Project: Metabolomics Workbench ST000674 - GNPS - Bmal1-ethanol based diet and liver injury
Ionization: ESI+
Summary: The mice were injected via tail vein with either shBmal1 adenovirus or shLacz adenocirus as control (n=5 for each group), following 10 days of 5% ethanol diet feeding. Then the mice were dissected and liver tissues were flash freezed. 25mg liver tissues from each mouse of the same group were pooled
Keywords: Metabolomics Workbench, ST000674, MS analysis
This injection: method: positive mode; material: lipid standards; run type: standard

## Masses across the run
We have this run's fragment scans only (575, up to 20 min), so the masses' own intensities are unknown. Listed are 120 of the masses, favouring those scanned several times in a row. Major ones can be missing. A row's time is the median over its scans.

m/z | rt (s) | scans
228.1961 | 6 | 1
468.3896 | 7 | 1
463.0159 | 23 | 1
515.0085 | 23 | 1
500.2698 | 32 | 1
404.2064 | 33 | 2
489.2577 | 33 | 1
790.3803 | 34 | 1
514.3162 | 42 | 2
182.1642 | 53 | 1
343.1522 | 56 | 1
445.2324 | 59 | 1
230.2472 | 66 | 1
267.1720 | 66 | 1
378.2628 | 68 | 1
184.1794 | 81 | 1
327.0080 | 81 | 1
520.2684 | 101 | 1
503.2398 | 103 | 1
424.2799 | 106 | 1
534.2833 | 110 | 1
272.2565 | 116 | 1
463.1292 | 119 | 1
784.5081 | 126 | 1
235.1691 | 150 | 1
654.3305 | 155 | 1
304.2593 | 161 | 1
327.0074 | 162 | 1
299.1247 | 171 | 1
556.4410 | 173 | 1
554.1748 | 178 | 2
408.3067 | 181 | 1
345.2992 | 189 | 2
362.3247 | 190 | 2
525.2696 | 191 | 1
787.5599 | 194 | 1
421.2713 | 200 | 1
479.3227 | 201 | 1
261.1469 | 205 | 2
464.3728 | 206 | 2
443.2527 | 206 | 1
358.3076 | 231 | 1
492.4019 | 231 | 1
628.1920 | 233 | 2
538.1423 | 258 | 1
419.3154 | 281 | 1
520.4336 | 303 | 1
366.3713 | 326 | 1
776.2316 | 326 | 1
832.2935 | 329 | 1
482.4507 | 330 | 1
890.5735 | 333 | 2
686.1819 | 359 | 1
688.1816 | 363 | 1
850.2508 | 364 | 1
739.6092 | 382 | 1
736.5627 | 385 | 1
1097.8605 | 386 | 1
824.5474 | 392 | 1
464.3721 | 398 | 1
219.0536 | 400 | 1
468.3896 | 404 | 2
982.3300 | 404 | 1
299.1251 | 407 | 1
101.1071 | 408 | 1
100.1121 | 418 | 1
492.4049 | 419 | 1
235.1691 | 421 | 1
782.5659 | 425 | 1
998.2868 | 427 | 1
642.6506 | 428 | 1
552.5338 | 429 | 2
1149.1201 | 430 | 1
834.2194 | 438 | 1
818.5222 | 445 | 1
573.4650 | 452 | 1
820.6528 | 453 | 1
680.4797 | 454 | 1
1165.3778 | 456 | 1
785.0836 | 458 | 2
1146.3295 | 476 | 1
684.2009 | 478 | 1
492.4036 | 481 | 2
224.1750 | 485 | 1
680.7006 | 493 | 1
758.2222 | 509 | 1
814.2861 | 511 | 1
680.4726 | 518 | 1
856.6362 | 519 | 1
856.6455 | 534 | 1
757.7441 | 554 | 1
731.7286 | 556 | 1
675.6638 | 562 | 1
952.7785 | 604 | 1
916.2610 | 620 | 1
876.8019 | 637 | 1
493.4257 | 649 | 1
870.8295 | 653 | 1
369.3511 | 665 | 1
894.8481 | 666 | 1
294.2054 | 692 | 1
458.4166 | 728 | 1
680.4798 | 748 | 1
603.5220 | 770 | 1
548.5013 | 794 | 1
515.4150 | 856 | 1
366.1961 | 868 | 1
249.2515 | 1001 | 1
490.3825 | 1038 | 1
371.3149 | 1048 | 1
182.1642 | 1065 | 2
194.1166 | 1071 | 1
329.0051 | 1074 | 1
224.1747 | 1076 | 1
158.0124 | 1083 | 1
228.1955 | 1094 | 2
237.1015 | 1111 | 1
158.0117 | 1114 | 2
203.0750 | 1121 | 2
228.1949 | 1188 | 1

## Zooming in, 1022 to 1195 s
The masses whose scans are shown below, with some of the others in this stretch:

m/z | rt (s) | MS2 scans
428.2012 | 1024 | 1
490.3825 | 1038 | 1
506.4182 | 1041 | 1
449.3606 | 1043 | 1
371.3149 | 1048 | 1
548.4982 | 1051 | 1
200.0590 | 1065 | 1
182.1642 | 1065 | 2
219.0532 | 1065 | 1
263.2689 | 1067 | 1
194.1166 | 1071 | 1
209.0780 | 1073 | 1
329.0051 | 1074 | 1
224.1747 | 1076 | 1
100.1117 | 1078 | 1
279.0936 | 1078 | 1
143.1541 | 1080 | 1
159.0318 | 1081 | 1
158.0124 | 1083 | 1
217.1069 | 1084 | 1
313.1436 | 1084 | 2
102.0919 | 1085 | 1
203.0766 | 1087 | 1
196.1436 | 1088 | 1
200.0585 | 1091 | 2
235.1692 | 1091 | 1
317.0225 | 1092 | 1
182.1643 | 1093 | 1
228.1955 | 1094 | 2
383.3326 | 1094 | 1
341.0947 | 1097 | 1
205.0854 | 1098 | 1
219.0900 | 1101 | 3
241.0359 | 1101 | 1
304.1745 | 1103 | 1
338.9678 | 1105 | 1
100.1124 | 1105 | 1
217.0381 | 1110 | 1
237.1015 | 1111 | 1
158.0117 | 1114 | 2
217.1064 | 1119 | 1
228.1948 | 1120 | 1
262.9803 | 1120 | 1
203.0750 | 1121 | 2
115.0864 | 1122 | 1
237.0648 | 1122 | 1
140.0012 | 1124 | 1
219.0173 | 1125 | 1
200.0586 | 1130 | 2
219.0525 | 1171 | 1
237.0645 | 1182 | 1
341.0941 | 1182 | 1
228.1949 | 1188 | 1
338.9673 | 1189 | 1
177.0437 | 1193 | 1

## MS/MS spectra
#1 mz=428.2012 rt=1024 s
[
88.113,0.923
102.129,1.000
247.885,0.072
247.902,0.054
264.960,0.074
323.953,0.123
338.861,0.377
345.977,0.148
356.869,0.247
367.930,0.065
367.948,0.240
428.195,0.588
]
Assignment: Fragments with one fitting formula: 102.129 C6H16N+, 88.113 C5H14N+. No confident formula. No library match.

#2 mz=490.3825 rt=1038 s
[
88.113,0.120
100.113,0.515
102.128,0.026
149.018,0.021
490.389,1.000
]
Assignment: Fragments with one fitting formula: 102.128 C6H16N+, 100.113 C6H14N+, 88.113 C5H14N+. No confident formula. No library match.

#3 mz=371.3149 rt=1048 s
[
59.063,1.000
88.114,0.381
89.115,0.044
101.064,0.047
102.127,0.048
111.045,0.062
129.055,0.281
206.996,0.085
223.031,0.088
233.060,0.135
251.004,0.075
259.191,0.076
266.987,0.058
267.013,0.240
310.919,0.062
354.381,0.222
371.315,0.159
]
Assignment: Best ion formula, uncertain: C22H43O4+. This spectrum alone may not be enough to confirm it.

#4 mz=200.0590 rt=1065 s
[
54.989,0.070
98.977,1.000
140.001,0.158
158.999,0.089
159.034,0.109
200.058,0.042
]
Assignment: Reads as calcium adduct ion (CaC7H14NO3+). Confidence 0.58.

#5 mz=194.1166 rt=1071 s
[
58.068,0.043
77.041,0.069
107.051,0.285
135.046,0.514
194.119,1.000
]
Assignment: Best ion formula, uncertain: C11H16NO2+. A better scan would help confirm this. Confidence 0.89.
Peak assignments: 194.119 C11H16NO2+ precursor | 135.046 C8H7O2+ (loss of C3H9N)

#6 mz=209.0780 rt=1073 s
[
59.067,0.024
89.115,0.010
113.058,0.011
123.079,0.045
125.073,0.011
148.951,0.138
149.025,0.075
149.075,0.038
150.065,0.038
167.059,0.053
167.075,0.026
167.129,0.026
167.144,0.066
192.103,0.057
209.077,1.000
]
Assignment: Precursor loses C3H2O3 to 123.079. No confident formula. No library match.

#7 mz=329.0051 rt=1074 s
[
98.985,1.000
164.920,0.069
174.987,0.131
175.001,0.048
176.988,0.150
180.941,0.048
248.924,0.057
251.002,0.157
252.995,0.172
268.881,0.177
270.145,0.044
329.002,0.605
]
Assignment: No confident formula. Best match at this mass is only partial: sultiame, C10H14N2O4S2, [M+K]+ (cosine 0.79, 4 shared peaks).

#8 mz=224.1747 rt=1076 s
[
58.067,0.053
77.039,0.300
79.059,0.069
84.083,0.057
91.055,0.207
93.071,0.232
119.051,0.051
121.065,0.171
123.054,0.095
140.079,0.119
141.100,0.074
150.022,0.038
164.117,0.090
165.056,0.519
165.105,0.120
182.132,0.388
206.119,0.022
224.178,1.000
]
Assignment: Fragments with one fitting formula: 77.039 C6H5+. No confident formula. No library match.

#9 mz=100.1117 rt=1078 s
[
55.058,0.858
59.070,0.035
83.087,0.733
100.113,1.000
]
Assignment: Composition C6H14N+; not identified further.

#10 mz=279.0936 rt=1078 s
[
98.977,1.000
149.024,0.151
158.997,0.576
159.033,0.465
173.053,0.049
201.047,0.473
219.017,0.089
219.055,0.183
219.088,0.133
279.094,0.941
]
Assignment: Composition C18H16OP+; not identified further. Much of the strong signal is not assigned to this ion.

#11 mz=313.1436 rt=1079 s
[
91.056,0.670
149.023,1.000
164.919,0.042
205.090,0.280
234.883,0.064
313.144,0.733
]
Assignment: [M+H]+ of C19H20O4; probably Benzyl butyl phthalate, CCCCOC(=O)c1ccccc1C(=O)OCc1ccccc1 or a near isomer. Confidence 0.79. Likely class: Benzene and substituted derivatives. A better scan would help confirm this.
Peak assignments: 313.144 C19H21O4+ precursor | 149.023 C8H5O3+ (loss of C11H16O)

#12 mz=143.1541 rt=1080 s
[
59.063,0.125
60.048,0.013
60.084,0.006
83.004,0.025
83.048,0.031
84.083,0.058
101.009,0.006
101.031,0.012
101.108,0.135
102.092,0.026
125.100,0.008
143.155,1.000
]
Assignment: Best ion formula, uncertain: C8H19N2+. This spectrum alone may not be enough to confirm it.

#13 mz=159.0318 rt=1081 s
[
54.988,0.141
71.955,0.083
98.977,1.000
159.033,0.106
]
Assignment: Reads as inorganic or metal-containing ion. Confidence 0.80.

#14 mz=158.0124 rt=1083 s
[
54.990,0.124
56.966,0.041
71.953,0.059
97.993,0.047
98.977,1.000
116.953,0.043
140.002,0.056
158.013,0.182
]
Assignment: Reads as inorganic or metal-containing ion. Confidence 0.80.

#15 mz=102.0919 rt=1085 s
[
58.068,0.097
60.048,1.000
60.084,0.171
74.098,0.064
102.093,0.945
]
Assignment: Best ion formula, uncertain: C5H12NO+.

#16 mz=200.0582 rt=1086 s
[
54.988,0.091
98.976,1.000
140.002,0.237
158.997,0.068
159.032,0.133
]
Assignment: Reads as calcium adduct ion (CaC7H14NO3+). Confidence 0.58.

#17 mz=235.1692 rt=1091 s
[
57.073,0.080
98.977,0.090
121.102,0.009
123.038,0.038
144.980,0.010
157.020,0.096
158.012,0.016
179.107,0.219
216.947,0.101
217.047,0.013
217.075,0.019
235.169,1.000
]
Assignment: Tentatively 3,5-Ditert-butyl-4-hydroxybenzaldehyde, CC(C)(C)c1cc(C=O)cc(C(C)(C)C)c1O (C15H22O2, [M+H]+).

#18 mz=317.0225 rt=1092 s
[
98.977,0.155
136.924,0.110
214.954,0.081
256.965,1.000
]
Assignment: Reads as inorganic or metal-containing ion. Confidence 0.80.

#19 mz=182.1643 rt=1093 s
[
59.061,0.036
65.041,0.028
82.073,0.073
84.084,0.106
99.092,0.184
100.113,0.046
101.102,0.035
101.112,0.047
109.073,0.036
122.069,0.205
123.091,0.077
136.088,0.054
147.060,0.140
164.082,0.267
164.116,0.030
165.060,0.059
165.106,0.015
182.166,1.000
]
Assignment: Best ion formula, uncertain: C10H20N3+. A better scan would help confirm this.

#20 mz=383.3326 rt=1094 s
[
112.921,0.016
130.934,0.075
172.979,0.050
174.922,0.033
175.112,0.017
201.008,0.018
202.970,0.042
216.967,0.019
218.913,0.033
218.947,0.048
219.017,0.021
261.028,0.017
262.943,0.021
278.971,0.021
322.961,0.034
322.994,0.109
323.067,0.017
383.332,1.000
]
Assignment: No confident formula. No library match.

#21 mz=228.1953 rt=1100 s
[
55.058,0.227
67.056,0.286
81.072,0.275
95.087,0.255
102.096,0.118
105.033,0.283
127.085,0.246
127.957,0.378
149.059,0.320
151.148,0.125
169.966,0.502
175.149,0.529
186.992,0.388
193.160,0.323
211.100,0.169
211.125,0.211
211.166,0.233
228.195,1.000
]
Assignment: Best ion formula, uncertain: C13H26NO2+.

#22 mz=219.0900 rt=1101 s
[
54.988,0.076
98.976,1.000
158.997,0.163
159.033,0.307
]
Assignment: Reads as metal adduct ion. Confidence 0.71.

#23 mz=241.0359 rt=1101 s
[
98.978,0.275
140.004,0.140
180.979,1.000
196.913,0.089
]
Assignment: Reads as metal adduct ion. Confidence 0.53.

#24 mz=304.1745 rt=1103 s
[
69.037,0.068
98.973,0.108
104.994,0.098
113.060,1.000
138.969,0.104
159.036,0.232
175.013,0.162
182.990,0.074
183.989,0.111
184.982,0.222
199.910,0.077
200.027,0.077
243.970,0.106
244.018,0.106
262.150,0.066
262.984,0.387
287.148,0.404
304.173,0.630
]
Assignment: Tentatively C=C(C)C(=O)OCCOCCOCCOC(=O)C(=C)C (C14H22O6, [M+NH4]+).

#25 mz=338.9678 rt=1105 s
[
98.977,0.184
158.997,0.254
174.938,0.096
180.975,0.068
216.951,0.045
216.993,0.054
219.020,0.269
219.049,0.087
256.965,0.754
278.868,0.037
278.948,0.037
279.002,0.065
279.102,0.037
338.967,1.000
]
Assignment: Reads as inorganic or metal-containing ion. Confidence 0.80.

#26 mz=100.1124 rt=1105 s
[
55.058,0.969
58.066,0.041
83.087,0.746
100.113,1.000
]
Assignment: Composition C6H14N+; not identified further.

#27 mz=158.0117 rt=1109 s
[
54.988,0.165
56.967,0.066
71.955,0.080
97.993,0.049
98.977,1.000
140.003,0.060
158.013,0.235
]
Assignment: Reads as inorganic or metal-containing ion. Confidence 0.80.

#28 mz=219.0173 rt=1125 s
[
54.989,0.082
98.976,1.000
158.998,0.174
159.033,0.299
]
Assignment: Reads as metal adduct ion. Confidence 0.66.

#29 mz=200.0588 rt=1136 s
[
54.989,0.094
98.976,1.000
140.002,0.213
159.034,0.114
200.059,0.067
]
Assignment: Reads as calcium adduct ion (CaC7H14NO3+). Confidence 0.58.

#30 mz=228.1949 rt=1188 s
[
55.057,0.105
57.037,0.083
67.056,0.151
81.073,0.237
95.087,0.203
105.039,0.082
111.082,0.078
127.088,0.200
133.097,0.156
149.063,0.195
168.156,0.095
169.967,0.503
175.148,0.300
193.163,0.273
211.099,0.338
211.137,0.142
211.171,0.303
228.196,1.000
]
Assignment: Composition C13H26NO2+; not identified further.

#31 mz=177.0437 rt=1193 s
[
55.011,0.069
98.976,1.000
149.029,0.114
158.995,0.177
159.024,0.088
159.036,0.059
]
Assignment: Reads as metal adduct ion. Confidence 0.84.

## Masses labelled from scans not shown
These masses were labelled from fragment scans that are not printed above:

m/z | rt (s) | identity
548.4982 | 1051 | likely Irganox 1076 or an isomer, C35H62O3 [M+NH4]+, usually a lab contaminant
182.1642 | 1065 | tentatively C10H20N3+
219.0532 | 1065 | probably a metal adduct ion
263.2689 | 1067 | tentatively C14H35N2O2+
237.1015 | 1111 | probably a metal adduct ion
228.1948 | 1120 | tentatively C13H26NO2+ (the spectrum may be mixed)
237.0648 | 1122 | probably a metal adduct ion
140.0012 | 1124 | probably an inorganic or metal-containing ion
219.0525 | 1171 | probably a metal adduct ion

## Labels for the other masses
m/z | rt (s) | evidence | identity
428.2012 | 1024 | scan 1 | unknown
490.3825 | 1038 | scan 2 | unknown
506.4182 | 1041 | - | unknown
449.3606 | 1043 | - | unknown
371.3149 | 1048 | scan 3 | tentatively C22H43O4+
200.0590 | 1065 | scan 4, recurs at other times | probably a calcium adduct ion (perhaps background, or a peak's tail)
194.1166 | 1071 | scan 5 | tentatively C11H16NO2+
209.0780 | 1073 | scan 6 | unknown
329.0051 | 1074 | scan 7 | unknown
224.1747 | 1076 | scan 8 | unknown
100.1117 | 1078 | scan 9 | probably C6H14N+
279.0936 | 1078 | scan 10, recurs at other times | probably C18H16OP+ (the spectrum may be mixed) (perhaps background, or a peak's tail)
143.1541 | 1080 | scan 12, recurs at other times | tentatively C8H19N2+ (perhaps background, or a peak's tail)
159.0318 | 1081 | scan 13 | probably an inorganic or metal-containing ion
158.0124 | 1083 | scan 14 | probably an inorganic or metal-containing ion
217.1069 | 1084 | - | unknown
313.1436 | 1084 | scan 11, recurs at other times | likely Benzyl butyl phthalate or an isomer, C19H20O4 [M+H]+, usually a lab contaminant (perhaps background, or a peak's tail)
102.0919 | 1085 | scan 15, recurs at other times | tentatively C5H12NO+ (perhaps background, or a peak's tail)
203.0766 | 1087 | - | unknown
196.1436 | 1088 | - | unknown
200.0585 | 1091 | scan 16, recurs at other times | probably a calcium adduct ion (perhaps background, or a peak's tail)
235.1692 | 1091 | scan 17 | tentatively 3,5-Ditert-butyl-4-hydroxybenzaldehyde, C15H22O2 [M+H]+, usually a lab contaminant
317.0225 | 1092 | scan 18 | probably an inorganic or metal-containing ion
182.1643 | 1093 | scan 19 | tentatively C10H20N3+
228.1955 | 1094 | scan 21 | tentatively C13H26NO2+
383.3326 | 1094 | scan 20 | unknown
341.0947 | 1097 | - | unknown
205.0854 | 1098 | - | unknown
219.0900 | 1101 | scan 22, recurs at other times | probably a metal adduct ion (perhaps background, or a peak's tail)
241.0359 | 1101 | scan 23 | probably a metal adduct ion
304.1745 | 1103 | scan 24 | tentatively C=C(C)C(=O)OCCOCCOCCOC(=O)C(=C)C, C14H22O6 [M+NH4]+, usually a lab contaminant
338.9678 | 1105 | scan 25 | probably an inorganic or metal-containing ion
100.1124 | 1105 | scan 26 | probably C6H14N+
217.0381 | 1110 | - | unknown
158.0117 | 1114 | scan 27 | probably an inorganic or metal-containing ion
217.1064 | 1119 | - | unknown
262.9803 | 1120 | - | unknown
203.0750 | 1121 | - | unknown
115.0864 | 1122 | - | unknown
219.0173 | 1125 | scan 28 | probably a metal adduct ion
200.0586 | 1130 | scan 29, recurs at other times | probably a calcium adduct ion (perhaps background, or a peak's tail)
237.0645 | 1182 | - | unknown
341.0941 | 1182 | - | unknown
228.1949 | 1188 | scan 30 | probably C13H26NO2+
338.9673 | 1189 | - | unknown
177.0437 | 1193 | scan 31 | probably a metal adduct ion